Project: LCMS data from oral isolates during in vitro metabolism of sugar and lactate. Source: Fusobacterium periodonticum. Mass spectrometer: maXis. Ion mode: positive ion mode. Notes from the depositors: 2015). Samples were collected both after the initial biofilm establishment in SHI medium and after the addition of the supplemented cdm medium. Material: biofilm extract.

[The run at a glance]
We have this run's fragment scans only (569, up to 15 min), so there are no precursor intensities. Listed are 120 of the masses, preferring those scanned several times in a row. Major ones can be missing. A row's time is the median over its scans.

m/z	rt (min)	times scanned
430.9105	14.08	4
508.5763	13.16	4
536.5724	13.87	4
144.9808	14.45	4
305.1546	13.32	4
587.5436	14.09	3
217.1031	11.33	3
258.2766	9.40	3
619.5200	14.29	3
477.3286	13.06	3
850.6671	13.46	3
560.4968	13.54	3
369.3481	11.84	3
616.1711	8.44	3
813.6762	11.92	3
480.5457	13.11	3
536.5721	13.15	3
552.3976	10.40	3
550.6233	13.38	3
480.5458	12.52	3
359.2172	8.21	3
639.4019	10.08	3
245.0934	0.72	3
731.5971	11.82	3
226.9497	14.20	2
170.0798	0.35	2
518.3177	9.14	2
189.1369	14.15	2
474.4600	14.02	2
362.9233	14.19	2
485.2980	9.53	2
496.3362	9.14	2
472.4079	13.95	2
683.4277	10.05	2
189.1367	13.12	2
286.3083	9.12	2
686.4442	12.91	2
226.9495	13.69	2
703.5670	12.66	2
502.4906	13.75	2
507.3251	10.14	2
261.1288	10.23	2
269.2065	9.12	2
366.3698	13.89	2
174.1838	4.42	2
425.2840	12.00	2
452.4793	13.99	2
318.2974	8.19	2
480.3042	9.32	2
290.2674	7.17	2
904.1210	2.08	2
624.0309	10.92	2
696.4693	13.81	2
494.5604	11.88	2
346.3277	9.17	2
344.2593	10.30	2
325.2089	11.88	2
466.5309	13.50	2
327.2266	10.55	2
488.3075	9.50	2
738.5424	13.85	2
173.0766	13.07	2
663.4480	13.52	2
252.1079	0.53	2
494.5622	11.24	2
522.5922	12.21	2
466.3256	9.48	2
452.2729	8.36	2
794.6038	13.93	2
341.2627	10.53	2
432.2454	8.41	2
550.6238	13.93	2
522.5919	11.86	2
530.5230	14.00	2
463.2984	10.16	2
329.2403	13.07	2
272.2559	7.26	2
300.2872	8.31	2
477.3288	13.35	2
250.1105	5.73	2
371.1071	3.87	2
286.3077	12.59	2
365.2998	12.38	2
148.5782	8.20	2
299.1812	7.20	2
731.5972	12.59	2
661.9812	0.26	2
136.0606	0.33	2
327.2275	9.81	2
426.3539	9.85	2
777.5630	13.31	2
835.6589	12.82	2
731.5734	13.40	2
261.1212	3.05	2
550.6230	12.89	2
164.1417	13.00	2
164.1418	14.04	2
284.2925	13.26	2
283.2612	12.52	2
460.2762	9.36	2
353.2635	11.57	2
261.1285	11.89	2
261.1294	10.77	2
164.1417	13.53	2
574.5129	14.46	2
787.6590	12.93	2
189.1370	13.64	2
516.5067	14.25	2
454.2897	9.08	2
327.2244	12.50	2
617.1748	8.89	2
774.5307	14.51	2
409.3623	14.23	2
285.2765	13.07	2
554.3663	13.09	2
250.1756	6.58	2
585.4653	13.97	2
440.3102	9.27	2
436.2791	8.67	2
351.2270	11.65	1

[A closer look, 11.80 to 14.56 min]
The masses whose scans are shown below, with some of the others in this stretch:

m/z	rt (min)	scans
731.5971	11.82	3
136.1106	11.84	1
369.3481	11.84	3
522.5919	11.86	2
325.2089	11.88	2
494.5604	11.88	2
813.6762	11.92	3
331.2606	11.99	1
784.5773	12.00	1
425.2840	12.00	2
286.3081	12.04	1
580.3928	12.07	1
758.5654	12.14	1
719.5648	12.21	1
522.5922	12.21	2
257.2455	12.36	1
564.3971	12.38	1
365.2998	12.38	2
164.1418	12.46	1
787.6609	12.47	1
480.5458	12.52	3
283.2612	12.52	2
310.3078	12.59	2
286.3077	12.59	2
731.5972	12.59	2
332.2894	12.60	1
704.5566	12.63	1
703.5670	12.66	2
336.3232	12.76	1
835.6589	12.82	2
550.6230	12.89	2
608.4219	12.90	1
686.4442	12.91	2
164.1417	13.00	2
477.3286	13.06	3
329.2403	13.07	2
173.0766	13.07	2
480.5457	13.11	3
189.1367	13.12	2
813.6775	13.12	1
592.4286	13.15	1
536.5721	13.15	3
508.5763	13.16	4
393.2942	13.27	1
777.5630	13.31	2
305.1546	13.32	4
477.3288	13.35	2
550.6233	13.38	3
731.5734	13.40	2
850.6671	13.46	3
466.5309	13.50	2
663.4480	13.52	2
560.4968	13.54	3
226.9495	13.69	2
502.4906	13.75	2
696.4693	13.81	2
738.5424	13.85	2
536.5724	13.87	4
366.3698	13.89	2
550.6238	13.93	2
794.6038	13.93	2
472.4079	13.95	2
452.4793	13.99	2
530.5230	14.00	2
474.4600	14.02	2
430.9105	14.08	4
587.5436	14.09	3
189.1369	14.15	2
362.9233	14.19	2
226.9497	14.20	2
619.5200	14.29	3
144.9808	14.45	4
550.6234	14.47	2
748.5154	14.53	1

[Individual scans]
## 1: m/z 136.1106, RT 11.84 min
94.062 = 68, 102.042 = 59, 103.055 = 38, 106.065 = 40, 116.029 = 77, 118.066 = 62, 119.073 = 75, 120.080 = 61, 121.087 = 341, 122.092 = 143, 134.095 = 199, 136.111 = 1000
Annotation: Ion formula C9H14N+; adduct and structure open.

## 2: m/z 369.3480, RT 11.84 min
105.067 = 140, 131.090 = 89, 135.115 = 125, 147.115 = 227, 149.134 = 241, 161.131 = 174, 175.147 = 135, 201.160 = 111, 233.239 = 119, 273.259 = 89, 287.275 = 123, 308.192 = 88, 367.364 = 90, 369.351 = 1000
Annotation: Formula candidates: C22H45N2O2+ 0.33. Low-mass fragments fit 149.134 C11H17+.

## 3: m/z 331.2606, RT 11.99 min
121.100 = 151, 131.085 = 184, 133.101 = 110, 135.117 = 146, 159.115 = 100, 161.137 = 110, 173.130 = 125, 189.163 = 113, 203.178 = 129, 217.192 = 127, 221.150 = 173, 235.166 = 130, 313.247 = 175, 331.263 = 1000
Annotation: Best ion formula, uncertain: C22H35O2+. A better scan would help confirm this.

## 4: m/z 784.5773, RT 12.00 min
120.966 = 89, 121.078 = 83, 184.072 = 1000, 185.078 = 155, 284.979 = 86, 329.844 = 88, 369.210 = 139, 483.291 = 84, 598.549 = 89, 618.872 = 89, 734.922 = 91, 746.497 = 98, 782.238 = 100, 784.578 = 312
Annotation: Best ion formula, uncertain: C42H84NNaO8P+. Another ion of the same compound would help confirm this.

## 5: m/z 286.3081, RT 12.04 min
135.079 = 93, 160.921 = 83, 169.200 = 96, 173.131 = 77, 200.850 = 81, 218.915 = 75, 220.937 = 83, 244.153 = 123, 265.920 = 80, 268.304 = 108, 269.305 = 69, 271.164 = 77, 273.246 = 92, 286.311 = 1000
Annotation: Best ion formula, uncertain: C18H40NO+. A better scan would help confirm this.

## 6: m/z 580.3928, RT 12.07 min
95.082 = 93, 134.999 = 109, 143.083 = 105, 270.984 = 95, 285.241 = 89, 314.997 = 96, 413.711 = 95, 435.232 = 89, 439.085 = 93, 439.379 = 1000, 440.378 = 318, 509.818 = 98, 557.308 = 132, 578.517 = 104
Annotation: Best ion formula, uncertain: C29H59NO8P+. A better scan would help confirm this.
Assigned peaks:
  285.241: C17H33O3+
  439.379: C27H51O4+

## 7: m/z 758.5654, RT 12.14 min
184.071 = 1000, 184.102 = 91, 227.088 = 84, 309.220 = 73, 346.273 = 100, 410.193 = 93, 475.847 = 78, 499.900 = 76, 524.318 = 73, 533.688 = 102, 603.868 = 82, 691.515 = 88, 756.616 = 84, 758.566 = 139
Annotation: Likely formula C42H80NO8P ([M+H]+, ion C42H81NO8P+). A better scan would help confirm this.
Assigned peaks:
  184.071: C5H15NO4P+
  346.273: C22H36NO2+
  758.566: C42H81NO8P+ precursor

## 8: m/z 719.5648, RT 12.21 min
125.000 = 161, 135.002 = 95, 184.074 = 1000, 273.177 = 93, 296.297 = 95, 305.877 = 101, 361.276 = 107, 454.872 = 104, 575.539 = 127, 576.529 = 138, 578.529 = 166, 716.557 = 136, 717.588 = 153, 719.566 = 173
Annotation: Best ion formula, uncertain: C39H80N2O7P+. A better scan would help confirm this.
Assigned peaks:
  125.000: C2H6O4P+
  296.297: C19H38NO+
  578.529: C33H73NO4P+
  719.566: C39H80N2O7P+ precursor

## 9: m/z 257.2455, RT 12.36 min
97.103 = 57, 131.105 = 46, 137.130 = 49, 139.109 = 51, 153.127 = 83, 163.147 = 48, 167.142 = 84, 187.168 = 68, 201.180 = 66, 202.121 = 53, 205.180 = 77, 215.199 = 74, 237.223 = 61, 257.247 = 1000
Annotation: Ion formula C16H33O2+; adduct and structure open. A better scan would help confirm this.

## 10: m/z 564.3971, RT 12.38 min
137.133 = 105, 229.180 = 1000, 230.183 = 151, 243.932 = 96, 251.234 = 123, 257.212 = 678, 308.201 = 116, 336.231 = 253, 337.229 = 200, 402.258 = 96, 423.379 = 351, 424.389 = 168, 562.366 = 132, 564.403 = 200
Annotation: Precursor loses C2H8NO4P to 423.379. Low-mass fragments fit 137.133 C10H17+.

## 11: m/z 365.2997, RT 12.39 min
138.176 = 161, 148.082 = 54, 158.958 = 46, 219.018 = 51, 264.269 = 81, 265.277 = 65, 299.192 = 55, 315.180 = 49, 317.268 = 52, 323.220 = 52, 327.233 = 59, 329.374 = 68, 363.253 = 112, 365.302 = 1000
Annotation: Best ion formula, uncertain: C21H42NaO3+. Another ion of the same compound would help confirm this.

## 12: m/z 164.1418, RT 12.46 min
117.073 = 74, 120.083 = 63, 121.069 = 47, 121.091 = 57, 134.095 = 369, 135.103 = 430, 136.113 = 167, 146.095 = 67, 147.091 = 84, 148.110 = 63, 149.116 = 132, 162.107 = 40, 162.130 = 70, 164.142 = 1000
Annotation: No annotation.

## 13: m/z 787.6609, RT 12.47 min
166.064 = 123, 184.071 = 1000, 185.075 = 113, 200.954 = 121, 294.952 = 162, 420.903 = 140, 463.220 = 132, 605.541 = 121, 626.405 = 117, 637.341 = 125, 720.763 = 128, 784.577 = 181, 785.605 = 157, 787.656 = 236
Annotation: Best ion formula, uncertain: C45H90N2O6P+. What was isolated is the M+2 isotope of that ion.

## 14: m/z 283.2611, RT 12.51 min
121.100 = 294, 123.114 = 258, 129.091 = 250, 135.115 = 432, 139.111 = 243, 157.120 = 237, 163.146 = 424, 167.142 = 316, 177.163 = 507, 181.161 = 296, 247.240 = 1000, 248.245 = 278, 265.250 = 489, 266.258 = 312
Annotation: Ion formula C18H35O2+; adduct and structure open. A better scan would help confirm this.
Assigned peaks:
  121.100: C9H13+
  129.091: C7H13O2+
  135.115: C10H15+
  139.111: C9H15O+
  157.120: C9H17O2+
  167.142: C11H19O+
  247.240: C18H31+
  265.250: C18H33O+

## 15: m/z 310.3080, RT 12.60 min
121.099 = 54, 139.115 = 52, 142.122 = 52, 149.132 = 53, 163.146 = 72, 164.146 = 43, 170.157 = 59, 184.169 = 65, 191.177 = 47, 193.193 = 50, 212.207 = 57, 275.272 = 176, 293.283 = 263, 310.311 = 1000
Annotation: Tentatively the lipid FA 20:1 amide (C20H39NO, [M+H]+). A better scan would help confirm this.
Assigned peaks:
  142.122: C8H16NO+
  149.132: C11H17+
  163.146: C12H19+
  184.169: C11H22NO+
  193.193: C14H25+
  275.272: C20H35+
  293.283: C20H37O+
  310.311: C20H40NO+ precursor

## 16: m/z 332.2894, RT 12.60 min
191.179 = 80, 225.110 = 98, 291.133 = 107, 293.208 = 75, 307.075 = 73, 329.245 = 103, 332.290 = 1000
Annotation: Comes out with scan 15, and the two masses fit one molecule, C20H39NO, as [M+H]+ there and [M+Na]+ here. That would make the ion C20H39NNaO+.

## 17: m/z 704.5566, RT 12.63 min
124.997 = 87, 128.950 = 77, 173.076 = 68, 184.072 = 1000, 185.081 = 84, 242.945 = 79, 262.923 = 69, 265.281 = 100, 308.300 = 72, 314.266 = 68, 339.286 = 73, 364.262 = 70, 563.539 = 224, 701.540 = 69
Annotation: Best ion formula, uncertain: C39H79NO7P+.
Assigned peaks:
  184.072: C5H15NO4P+
  185.081: C9H13O4+
  314.266: C18H36NO3+
  339.286: C21H39O3+
  563.539: C37H71O3+

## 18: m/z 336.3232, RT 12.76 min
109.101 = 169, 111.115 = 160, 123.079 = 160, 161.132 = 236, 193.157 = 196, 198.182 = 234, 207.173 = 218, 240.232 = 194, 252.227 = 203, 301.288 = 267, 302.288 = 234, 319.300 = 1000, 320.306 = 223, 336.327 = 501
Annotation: Best ion formula, uncertain: C22H42NO+. A better scan would help confirm this.

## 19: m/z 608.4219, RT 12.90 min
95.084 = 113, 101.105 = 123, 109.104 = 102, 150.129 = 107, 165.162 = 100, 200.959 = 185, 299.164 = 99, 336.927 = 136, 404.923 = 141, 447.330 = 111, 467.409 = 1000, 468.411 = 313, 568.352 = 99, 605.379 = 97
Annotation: Formula candidates: C31H64NO6P2+ 0.09. Low-mass fragments fit 150.129 C10H16N+.

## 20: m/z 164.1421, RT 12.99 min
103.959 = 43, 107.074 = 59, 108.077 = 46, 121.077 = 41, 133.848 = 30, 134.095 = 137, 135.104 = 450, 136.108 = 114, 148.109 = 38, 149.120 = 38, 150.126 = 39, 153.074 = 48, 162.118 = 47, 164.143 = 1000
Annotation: Likely formula C11H17N ([M+H]+, ion C11H18N+). A better scan would help confirm this.
Assigned peaks:
  134.095: C9H12N+
  150.126: C10H16N+
  164.143: C11H18N+ precursor

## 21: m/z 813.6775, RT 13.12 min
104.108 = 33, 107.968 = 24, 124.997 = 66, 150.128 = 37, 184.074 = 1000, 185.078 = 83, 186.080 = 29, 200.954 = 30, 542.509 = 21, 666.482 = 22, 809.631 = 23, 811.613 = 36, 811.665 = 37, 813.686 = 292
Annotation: Likely formula C47H93N2O6P ([M+H]+, ion C47H94N2O6P+). A better scan would help confirm this.
Assigned peaks:
  124.997: C4HN2O3+
  813.686: C47H94N2O6P+ precursor

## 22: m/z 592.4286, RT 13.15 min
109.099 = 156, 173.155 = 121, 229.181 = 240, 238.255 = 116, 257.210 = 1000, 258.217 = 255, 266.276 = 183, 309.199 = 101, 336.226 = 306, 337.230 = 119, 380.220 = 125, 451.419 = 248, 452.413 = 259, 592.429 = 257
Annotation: Low-mass fragments fit 173.155 C10H21O2+.

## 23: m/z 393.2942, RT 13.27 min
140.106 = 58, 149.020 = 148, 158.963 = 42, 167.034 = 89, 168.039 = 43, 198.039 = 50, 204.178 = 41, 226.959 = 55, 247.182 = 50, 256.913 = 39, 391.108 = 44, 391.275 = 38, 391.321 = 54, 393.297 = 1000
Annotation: Best ion formula, uncertain: C22H42NaO4+. A better scan would help confirm this.

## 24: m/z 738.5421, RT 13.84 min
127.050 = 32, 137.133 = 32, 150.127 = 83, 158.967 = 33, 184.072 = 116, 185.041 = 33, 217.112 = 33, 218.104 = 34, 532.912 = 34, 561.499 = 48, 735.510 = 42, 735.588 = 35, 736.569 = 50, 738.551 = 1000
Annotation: ether phosphatidylcholine; PC O-34:5; C42H76NO7P; [M+H]+.
Assigned peaks:
  127.050: C3H12O3P+
  137.133: C10H17+
  150.127: C10H16N+
  158.967: CH4O7P+
  184.072: C5H15NO4P+

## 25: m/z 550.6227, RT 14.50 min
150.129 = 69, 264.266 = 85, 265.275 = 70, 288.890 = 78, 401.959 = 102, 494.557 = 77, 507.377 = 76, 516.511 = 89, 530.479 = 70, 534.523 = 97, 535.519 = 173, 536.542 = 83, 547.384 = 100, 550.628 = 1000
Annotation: Precursor loses C4H8 to 494.557. Low-mass fragments fit 150.129 C10H16N+.

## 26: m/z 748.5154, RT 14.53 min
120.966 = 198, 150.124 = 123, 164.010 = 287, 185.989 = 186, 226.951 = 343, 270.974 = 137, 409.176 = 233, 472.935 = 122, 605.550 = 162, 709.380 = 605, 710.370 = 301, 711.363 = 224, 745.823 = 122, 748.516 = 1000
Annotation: No annotation.

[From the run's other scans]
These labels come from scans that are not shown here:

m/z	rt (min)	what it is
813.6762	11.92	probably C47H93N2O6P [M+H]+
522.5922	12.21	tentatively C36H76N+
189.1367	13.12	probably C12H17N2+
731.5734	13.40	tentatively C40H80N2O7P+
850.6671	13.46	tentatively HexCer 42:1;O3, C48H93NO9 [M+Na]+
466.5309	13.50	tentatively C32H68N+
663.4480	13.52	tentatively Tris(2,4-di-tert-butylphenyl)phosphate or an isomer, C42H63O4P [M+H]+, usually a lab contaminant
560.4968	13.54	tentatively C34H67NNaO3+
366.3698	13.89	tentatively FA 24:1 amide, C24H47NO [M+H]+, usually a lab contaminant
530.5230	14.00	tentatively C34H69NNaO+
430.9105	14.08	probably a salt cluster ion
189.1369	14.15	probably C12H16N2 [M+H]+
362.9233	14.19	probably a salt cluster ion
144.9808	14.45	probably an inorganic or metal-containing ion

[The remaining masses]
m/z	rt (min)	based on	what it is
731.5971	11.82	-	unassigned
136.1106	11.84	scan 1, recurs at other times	probably C9H14N+ (perhaps background, or a peak's tail)
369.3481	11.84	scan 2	unassigned
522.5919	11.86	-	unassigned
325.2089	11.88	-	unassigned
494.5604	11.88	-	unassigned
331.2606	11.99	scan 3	tentatively C22H35O2+
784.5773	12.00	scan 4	tentatively C42H84NNaO8P+
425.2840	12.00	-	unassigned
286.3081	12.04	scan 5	tentatively C18H40NO+
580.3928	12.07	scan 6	tentatively C29H59NO8P+
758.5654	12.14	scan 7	probably C42H80NO8P [M+H]+
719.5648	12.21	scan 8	tentatively C39H80N2O7P+
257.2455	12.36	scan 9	probably C16H33O2+
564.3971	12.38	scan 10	unassigned
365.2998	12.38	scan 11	tentatively C21H42NaO3+
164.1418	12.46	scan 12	unassigned
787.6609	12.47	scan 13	perhaps an isotope peak of C45H90N2O6P+
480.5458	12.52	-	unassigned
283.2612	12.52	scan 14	probably C18H35O2+
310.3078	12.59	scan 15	tentatively FA 20:1 amide, C20H39NO [M+H]+
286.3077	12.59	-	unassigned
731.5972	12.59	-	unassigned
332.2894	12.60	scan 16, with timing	probably [M+Na]+ of the molecule that gives 310.3078 (tentatively FA 20:1 amide)
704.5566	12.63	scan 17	tentatively C39H79NO7P+
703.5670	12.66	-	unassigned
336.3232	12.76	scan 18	tentatively C22H42NO+
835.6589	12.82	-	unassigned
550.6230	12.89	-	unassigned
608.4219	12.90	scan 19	unassigned
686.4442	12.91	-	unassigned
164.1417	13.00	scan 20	probably C11H17N [M+H]+
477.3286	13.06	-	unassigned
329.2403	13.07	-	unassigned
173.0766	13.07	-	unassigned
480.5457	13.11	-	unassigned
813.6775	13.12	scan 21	probably C47H93N2O6P [M+H]+
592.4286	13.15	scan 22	unassigned
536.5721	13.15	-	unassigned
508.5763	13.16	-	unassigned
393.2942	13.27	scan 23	tentatively C22H42NaO4+
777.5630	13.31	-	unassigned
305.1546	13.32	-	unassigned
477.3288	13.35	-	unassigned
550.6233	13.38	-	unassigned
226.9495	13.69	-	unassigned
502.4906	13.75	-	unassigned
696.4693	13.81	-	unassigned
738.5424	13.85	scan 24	PC O-34:5, C42H76NO7P [M+H]+
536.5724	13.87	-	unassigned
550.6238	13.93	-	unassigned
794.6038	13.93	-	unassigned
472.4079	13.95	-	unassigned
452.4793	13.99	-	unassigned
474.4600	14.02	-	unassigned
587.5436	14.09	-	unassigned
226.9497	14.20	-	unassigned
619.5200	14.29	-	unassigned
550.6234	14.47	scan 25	unassigned
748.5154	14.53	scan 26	unassigned

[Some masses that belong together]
- At 12.59 min, 2 masses probably come from one molecule, tentatively FA 20:1 amide (C20H39NO): 310.3078 [M+H]+ and 332.2894 [M+Na]+.